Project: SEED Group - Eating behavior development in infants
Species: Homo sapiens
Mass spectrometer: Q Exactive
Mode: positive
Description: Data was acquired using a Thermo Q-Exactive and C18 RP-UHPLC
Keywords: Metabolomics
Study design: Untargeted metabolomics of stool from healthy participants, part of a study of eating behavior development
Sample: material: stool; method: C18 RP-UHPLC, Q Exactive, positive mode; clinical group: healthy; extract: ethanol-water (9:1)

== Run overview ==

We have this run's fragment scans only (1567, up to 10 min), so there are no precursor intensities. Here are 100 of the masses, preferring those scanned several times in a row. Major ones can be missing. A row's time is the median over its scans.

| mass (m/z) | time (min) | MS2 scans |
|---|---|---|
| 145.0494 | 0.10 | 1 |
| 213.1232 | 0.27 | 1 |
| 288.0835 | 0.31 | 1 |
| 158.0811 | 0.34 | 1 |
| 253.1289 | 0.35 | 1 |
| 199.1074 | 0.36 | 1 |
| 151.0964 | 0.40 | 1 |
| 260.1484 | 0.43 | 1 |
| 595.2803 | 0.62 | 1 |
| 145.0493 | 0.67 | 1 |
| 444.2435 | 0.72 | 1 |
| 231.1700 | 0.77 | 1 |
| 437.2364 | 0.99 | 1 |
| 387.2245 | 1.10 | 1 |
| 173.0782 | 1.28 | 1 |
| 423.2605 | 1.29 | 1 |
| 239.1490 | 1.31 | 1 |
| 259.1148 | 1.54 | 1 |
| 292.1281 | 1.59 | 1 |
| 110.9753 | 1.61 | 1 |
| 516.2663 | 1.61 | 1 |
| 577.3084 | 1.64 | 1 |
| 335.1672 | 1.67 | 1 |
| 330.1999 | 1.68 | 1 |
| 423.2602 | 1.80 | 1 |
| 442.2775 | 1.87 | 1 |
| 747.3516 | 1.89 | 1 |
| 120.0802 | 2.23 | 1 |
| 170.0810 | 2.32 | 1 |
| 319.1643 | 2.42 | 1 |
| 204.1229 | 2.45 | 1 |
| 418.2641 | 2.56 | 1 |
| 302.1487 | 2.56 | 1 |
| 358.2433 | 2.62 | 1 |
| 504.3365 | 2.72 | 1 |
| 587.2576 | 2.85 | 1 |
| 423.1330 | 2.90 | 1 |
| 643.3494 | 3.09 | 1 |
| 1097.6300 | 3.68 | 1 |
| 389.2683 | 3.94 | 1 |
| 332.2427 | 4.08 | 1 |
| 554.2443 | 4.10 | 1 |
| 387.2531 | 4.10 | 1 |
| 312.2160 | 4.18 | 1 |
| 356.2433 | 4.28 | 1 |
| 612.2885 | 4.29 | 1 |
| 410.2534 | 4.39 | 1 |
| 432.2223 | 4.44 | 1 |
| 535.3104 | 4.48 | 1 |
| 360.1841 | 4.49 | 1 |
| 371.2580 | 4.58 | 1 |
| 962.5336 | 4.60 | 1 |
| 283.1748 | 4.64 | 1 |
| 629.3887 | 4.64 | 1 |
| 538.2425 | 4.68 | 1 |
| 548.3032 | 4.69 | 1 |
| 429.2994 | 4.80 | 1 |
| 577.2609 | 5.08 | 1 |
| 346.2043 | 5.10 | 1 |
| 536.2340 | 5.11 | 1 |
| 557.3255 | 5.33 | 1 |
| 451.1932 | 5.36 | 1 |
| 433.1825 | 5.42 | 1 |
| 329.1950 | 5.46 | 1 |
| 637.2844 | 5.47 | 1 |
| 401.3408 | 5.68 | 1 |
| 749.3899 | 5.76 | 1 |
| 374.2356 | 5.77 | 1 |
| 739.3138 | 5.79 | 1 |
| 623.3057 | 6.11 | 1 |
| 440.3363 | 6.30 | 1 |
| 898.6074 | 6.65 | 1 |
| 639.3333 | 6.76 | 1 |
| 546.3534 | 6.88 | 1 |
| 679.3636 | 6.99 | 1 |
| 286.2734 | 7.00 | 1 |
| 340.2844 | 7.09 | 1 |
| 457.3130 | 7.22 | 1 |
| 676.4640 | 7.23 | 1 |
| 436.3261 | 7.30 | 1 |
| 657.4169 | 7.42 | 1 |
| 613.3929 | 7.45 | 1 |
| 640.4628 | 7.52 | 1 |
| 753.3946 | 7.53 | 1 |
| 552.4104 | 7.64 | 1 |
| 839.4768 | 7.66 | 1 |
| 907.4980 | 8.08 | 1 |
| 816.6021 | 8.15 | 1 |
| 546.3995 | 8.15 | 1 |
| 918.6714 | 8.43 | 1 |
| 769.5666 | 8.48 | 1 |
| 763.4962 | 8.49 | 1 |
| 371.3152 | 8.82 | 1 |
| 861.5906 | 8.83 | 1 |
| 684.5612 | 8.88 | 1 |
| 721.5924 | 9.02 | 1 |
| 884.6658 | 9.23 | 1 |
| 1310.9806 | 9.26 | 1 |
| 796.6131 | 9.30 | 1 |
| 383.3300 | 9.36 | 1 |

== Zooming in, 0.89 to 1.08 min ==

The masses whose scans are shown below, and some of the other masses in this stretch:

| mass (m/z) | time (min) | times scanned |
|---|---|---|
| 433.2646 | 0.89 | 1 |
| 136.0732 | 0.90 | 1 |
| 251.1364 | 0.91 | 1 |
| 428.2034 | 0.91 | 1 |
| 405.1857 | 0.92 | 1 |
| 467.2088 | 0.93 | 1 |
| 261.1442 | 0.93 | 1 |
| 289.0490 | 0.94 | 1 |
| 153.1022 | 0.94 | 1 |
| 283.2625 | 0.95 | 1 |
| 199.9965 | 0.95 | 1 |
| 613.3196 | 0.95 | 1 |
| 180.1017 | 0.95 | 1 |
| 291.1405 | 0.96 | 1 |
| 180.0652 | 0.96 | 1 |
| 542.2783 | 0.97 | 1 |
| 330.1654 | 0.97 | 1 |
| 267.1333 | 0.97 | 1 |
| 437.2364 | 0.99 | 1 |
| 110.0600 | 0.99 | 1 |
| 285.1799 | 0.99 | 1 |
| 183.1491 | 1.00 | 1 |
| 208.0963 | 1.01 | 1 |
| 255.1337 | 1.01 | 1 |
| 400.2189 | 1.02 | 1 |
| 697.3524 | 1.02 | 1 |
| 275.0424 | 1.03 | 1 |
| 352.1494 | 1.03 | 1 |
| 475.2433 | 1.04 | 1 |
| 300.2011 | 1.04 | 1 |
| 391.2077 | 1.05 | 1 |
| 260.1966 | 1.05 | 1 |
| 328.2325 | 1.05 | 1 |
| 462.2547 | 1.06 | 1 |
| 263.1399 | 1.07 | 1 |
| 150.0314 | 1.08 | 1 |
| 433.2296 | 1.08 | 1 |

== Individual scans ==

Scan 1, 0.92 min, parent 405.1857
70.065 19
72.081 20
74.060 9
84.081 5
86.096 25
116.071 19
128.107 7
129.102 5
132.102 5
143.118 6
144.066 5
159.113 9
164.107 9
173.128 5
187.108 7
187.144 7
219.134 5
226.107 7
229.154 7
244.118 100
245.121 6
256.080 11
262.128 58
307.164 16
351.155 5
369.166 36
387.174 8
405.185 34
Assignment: Ion C17H29N2O9+, likely [M+H]+ of C17H28N2O9; structure open. (p = 0.89). Likely class: Carboxylic acids and derivatives.
Peaks:
  70.065: C4H8N+
  72.081: C4H10N+
  74.060: C3H8NO+
  84.081: C5H10N+
  86.096: C5H12N+
  116.071: C5H10NO2+
  128.107: C7H14NO+
  129.102: C6H13N2O+
  132.102: C6H14NO2+
  143.118: C7H15N2O+
  144.066: C6H10NO3+
  159.113: C7H15N2O2+
  164.107: C10H14NO+
  173.128: C8H17N2O2+
  187.108: C8H15N2O3+
  187.144: C9H19N2O2+
  219.134: C9H19N2O4+
  226.107: C11H16NO4+
  229.154: C11H21N2O3+
  244.118: C11H18NO5+
  256.080: C11H14NO6+
  262.128: C11H20NO6+
  307.164: C16H23N2O4+
  351.155: C17H23N2O6+ loss of 3 H2O
  369.166: C17H25N2O7+ loss of 2 H2O
  387.174: C17H27N2O8+ loss of H2O
  405.185: precursor

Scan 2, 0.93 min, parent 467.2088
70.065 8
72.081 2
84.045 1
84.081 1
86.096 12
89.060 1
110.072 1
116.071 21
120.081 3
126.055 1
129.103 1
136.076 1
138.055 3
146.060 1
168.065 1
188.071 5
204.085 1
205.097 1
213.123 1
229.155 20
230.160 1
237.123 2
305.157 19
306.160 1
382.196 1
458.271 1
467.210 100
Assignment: Mass differences fit C6H10O5 to 305.157. Fragments with one fitting formula: 138.055 C7H8NO2+, 120.081 C8H10N+, 116.071 C5H10NO2+, 86.096 C5H12N+, 72.081 C4H10N+, 70.065 C4H8N+.

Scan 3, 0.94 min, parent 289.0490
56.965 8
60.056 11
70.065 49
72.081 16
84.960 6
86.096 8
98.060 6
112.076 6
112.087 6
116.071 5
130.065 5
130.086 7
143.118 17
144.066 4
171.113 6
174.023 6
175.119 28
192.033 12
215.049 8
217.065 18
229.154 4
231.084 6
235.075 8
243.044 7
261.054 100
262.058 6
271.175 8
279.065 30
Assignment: Mass differences fit CO to 261.054. Fragments with one fitting formula: 130.086 C6H12NO2+, 112.076 C6H10NO+, 98.060 C5H8NO+, 86.096 C5H12N+, 72.081 C4H10N+, 70.065 C4H8N+.

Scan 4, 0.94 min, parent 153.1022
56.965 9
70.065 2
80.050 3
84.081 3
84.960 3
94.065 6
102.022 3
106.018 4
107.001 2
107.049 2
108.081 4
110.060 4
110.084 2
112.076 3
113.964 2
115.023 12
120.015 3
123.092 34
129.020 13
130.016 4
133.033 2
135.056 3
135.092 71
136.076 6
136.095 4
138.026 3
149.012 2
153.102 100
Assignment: Ion C8H13N2O+, likely [M+H]+ of C8H12N2O; structure open. (p = 0.86).
Peaks:
  80.050: C5H6N+ loss of C3H7NO
  84.081: C5H10N+ loss of C3H3NO
  94.065: C6H8N+ loss of C2H5NO
  108.081: C7H10N+ loss of CH3NO
  110.060: C6H8NO+ loss of C2H5N
  112.076: C6H10NO+ loss of C2H3N
  123.092: C7H11N2+ loss of CH2O
  135.092: C8H11N2+ loss of H2O
  136.076: C8H10NO+ loss of NH3
  153.102: precursor

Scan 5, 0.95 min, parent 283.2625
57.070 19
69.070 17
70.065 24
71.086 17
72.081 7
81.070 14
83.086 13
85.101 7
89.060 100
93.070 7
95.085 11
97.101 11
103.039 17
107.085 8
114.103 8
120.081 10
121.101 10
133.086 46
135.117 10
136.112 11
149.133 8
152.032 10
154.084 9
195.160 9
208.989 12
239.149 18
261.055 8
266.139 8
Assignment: Fragments with one fitting formula: 97.101 C7H13+, 95.085 C7H11+, 89.060 C4H9O2+, 85.101 C6H13+, 83.086 C6H11+, 81.070 C6H9+, 72.081 C4H10N+, 71.086 C5H11+, 70.065 C4H8N+, 69.070 C5H9+, 57.070 C4H9+.

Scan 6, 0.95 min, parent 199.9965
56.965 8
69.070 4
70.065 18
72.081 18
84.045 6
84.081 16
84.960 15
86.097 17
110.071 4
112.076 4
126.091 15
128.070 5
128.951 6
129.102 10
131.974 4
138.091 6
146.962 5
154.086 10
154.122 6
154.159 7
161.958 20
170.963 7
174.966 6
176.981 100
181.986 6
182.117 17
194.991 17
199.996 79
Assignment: Likely iron adduct ion: FeC2H9N4O2Na+. (p = 0.93)

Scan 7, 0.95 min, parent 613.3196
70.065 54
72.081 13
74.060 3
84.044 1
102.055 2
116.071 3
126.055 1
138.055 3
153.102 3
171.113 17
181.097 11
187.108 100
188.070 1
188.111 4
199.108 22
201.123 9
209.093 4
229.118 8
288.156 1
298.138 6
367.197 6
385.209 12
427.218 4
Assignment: Fragments with one fitting formula: 72.081 C4H10N+, 70.065 C4H8N+.

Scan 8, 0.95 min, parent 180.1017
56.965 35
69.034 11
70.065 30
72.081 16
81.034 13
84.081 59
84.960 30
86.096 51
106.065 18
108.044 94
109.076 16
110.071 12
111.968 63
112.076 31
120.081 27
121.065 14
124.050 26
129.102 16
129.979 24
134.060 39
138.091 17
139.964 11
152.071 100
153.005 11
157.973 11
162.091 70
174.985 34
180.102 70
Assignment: Ion C10H14NO2+, likely [M+H]+ of C10H13NO2; structure open. (p = 0.73).
Peaks:
  69.034: C4H5O+
  70.065: C4H8N+
  72.081: C4H10N+
  81.034: C5H5O+ loss of C5H9NO
  84.081: C5H10N+ loss of C5H4O2
  106.065: C7H8N+ loss of C3H6O2
  108.044: C6H6NO+ loss of C4H8O
  112.076: C6H10NO+ loss of C4H4O
  120.081: C8H10N+ loss of C2H4O2
  121.065: C8H9O+ loss of C2H5NO
  134.060: C8H8NO+ loss of C2H6O
  138.091: C8H12NO+ loss of C2H2O
  152.071: C8H10NO2+ loss of C2H4
  162.091: C10H12NO+ loss of H2O
  180.102: precursor
Ranked candidates for C10H13NO2 [M+H]+:
  0.13 phenacetin, CCOc1ccc(NC(C)=O)cc1
  0.87 none of these

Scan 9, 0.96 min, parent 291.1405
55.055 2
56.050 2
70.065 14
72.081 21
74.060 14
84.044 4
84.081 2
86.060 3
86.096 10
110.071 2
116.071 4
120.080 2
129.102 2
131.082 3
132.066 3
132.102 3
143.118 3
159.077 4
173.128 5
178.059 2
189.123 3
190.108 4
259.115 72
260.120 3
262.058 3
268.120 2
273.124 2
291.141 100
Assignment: Mass differences fit CH4O to 259.115. Fragments with one fitting formula: 86.096 C5H12N+, 84.044 C4H6NO+, 74.060 C3H8NO+, 72.081 C4H10N+, 70.065 C4H8N+.

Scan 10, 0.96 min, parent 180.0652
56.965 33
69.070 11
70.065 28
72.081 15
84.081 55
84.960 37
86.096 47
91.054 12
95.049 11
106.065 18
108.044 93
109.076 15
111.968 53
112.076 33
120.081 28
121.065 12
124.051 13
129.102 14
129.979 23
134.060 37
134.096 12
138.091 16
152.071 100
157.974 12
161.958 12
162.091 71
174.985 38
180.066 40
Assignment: The ion is C9H10NO3+.

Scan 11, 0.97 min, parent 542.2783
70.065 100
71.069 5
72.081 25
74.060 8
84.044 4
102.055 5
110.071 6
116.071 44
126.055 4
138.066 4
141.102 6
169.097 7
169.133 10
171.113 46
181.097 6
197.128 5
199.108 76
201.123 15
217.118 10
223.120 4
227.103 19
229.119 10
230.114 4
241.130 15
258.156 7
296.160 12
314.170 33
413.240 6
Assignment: Ion C24H40N5O9+, likely [M+H]+ of C24H39N5O9; structure open. (p = 0.98).
Peaks:
  70.065: C4H8N+
  72.081: C4H10N+
  74.060: C3H8NO+
  84.044: C4H6NO+
  102.055: C4H8NO2+
  110.071: C5H8N3+
  116.071: C5H10NO2+
  126.055: C6H8NO2+
  141.102: C7H13N2O+
  169.097: C8H13N2O2+
  169.133: C9H17N2O+
  171.113: C8H15N2O2+
  181.097: C9H13N2O2+
  197.128: C10H17N2O2+
  199.108: C9H15N2O3+
  201.123: C9H17N2O3+
  217.118: C9H17N2O4+
  223.120: C10H15N4O2+
  227.103: C10H15N2O4+
  229.119: C10H17N2O4+
  230.114: C9H16N3O4+
  241.130: C10H17N4O3+
  258.156: C10H20N5O3+
  296.160: C14H22N3O4+
  314.170: C14H24N3O5+
  413.240: C19H33N4O6+

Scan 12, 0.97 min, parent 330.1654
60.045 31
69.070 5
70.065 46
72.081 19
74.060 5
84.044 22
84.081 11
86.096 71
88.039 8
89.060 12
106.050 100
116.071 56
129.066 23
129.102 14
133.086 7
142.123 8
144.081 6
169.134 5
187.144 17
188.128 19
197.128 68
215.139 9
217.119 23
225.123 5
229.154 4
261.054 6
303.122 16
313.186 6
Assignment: The ion is C14H24N3O6+. (p = 1.00).
Peaks:
  60.045: C2H6NO+
  69.070: C5H9+
  70.065: C4H8N+
  72.081: C4H10N+
  74.060: C3H8NO+
  84.044: C4H6NO+
  84.081: C5H10N+
  86.096: C5H12N+
  88.039: C3H6NO2+
  89.060: C4H9O2+
  106.050: C3H8NO3+
  116.071: C5H10NO2+
  129.066: C5H9N2O2+
  129.102: C6H13N2O+
  142.123: C8H16NO+
  144.081: C10H10N+
  169.134: C9H17N2O+
  187.144: C9H19N2O2+
  188.128: C9H18NO3+
  197.128: C10H17N2O2+
  215.139: C10H19N2O3+
  217.119: C9H17N2O4+
  225.123: C11H17N2O3+
  229.154: C11H21N2O3+

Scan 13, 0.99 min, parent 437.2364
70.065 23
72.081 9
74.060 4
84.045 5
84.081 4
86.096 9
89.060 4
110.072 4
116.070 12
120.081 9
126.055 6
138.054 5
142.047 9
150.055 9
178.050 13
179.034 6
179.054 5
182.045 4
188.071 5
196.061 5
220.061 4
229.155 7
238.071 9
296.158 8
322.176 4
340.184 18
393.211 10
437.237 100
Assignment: Ion C19H34N4NaO6+, likely [M+Na]+ of C19H34N4O6; structure open. Another ion of the same compound would help confirm this. (p = 0.89).
Peaks:
  70.065: C4H8N+
  72.081: C4H10N+
  74.060: C3H8NO+
  84.045: C4H6NO+
  84.081: C5H10N+
  86.096: C5H12N+
  89.060: C4H9O2+
  110.072: C5H8N3+
  116.070: C5H10NO2+
  120.081: C8H10N+
  126.055: C6H8NO2+
  138.054: C7H8NO2+
  142.047: C4H9NNaO3+
  150.055: C8H8NO2+
  178.050: C9H8NO3+
  179.034: C9H7O4+
  182.045: C8H8NO4+
  188.071: C11H10NO2+
  196.061: C9H10NO4+
  220.061: C11H10NO4+
  229.155: C11H21N2O3+
  238.071: C11H12NO5+
  296.158: C12H23N3NaO4+
  322.176: C16H24N3O4+
  340.184: C14H27N3NaO5+ loss of C5H7NO
  437.237: precursor

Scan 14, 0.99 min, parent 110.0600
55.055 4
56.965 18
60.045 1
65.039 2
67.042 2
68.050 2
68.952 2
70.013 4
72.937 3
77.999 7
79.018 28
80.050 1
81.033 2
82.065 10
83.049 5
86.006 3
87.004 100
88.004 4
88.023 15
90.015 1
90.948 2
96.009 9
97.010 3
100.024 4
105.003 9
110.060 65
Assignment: Ion formula probably C6H8NO+. A better scan would help confirm this. Much of the strong signal is not assigned to this ion.

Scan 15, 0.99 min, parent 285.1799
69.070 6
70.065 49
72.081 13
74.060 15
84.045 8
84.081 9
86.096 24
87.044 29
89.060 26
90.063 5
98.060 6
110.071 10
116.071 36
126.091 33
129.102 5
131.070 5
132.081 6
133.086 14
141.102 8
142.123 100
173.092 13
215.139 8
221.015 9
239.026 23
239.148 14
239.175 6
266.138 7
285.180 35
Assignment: Ion C14H25N2O4+, likely [M+H]+ of C14H24N2O4; structure open. (p = 0.76).
Peaks:
  69.070: C5H9+
  70.065: C4H8N+
  72.081: C4H10N+
  74.060: C3H8NO+
  84.045: C4H6NO+
  84.081: C5H10N+
  86.096: C5H12N+
  87.044: C4H7O2+
  98.060: C5H8NO+
  116.071: C5H10NO2+
  126.091: C7H12NO+
  129.102: C6H13N2O+
  131.070: C6H11O3+
  132.081: C9H10N+
  141.102: C7H13N2O+
  142.123: C8H16NO+
  173.092: C7H13N2O3+
  215.139: C10H19N2O3+ loss of C4H6O
  239.175: C13H23N2O2+ loss of CH2O2
  285.180: precursor

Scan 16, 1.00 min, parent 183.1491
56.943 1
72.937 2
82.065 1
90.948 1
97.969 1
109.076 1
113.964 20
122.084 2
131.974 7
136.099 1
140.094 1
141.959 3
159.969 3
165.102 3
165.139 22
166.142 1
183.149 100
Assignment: Ion formula probably C10H19N2O+.

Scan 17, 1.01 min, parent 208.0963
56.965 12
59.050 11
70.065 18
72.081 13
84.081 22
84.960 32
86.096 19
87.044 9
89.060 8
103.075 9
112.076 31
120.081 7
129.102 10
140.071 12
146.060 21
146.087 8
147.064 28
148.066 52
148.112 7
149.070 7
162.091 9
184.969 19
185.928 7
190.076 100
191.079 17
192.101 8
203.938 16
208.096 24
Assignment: Ion formula probably C11H14NO3+. A better scan would help confirm this. Much of the strong signal is not assigned to this ion.

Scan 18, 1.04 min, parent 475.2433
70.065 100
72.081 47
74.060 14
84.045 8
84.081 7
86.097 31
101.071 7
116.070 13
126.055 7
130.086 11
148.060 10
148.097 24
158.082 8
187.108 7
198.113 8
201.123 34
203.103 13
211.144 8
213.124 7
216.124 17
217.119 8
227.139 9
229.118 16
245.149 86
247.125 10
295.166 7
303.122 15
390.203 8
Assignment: Fragments with one fitting formula: 158.082 C7H12NO3+, 148.097 C6H14NO3+, 130.086 C6H12NO2+, 126.055 C6H8NO2+, 116.070 C5H10NO2+, 101.071 C4H9N2O+, 86.097 C5H12N+, 84.081 C5H10N+, 84.045 C4H6NO+, 74.060 C3H8NO+, 72.081 C4H10N+, 70.065 C4H8N+. Ranked ion formulas (unconfirmed): C25H35N2O7+ 0.40.

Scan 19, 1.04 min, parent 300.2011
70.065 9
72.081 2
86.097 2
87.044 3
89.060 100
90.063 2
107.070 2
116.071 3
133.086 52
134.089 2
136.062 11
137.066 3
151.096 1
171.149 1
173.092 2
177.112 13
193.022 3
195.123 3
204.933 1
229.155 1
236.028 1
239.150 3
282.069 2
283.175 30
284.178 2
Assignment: [M+NH4]+ of C12H26O7: Hexaethylene glycol, OCCOCCOCCOCCOCCOCCO. (p = 0.93).
Peaks:
  89.060: C4H9O2+ (piece *CCOCCO)
  283.175: C12H27O7+ loss of NH3
Ranked candidates for C12H26O7 [M+NH4]+:
  0.93 Hexaethylene glycol, OCCOCCOCCOCCOCCOCCO
  0.07 none of these

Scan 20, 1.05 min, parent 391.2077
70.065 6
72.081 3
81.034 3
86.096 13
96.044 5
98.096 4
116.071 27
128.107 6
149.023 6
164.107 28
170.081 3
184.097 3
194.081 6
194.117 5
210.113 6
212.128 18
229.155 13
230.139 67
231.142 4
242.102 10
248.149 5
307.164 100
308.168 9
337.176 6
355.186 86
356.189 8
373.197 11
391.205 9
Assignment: Ion C17H31N2O8+, likely [M+H]+ of C17H30N2O8; structure open. (p = 0.98). Likely class: Carboxylic acids and derivatives.
Peaks:
  70.065: C4H8N+
  86.096: C5H12N+
  96.044: C5H6NO+
  116.071: C5H10NO2+
  128.107: C7H14NO+
  149.023: C8H5O3+
  164.107: C10H14NO+
  194.081: C10H12NO3+
  194.117: C11H16NO2+
  210.113: C11H16NO3+
  212.128: C11H18NO3+
  229.155: C11H21N2O3+
  230.139: C11H20NO4+
  242.102: C11H16NO5+
  248.149: C11H22NO5+
  307.164: C16H23N2O4+
  337.176: C17H25N2O5+ loss of 3 H2O
  355.186: C17H27N2O6+ loss of 2 H2O
  373.197: C17H29N2O7+ loss of H2O
  391.205: precursor
Ranked candidates for C17H30N2O8 [M+H]+:
  0.15 CC(C)CC(NCC(=O)C(O)C(O)C(O)CO)C(=O)N1CCCC1C(=O)O (in silico)
  0.85 none of these

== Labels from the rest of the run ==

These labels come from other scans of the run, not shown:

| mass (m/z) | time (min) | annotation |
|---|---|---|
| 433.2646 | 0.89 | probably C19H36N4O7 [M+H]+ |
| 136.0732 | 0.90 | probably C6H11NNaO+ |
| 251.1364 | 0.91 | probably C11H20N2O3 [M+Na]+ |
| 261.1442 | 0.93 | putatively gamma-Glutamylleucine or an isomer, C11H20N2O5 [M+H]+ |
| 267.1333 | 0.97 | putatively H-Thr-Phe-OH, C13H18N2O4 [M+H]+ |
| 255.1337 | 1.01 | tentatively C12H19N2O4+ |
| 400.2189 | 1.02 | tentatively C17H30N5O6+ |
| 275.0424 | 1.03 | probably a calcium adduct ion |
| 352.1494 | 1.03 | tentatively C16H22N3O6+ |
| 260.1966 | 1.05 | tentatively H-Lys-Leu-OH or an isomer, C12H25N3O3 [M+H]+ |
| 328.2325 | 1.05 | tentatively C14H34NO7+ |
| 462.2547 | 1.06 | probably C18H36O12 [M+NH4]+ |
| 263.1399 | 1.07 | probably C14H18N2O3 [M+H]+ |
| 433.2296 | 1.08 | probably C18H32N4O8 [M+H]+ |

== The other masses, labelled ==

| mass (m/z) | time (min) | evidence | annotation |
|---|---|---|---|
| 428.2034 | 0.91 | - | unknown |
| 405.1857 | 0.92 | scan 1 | probably C17H28N2O9 [M+H]+ |
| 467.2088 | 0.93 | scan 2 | unknown |
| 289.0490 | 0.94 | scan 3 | unknown |
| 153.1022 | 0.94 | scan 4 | probably C8H12N2O [M+H]+ |
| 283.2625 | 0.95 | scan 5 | unknown |
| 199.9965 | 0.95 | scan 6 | probably an iron adduct ion |
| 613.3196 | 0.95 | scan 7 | unknown |
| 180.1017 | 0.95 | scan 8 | probably C10H13NO2 [M+H]+ |
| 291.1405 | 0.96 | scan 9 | unknown |
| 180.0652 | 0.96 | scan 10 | probably C9H10NO3+ |
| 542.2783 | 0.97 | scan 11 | probably C24H39N5O9 [M+H]+ |
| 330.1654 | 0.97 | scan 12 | C14H24N3O6+ |
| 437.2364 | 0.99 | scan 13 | probably C19H34N4O6 [M+Na]+ |
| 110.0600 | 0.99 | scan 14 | tentatively C6H8NO+ (the spectrum may be mixed) |
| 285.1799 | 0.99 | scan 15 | probably C14H24N2O4 [M+H]+ |
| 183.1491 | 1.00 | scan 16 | tentatively C10H19N2O+ |
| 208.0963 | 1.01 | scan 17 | tentatively C11H14NO3+ (the spectrum may be mixed) |
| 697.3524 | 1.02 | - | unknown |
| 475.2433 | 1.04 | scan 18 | unknown |
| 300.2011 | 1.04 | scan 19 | Hexaethylene glycol, C12H26O7 [M+NH4]+, usually a lab contaminant |
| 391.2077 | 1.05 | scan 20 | probably C17H30N2O8 [M+H]+ |
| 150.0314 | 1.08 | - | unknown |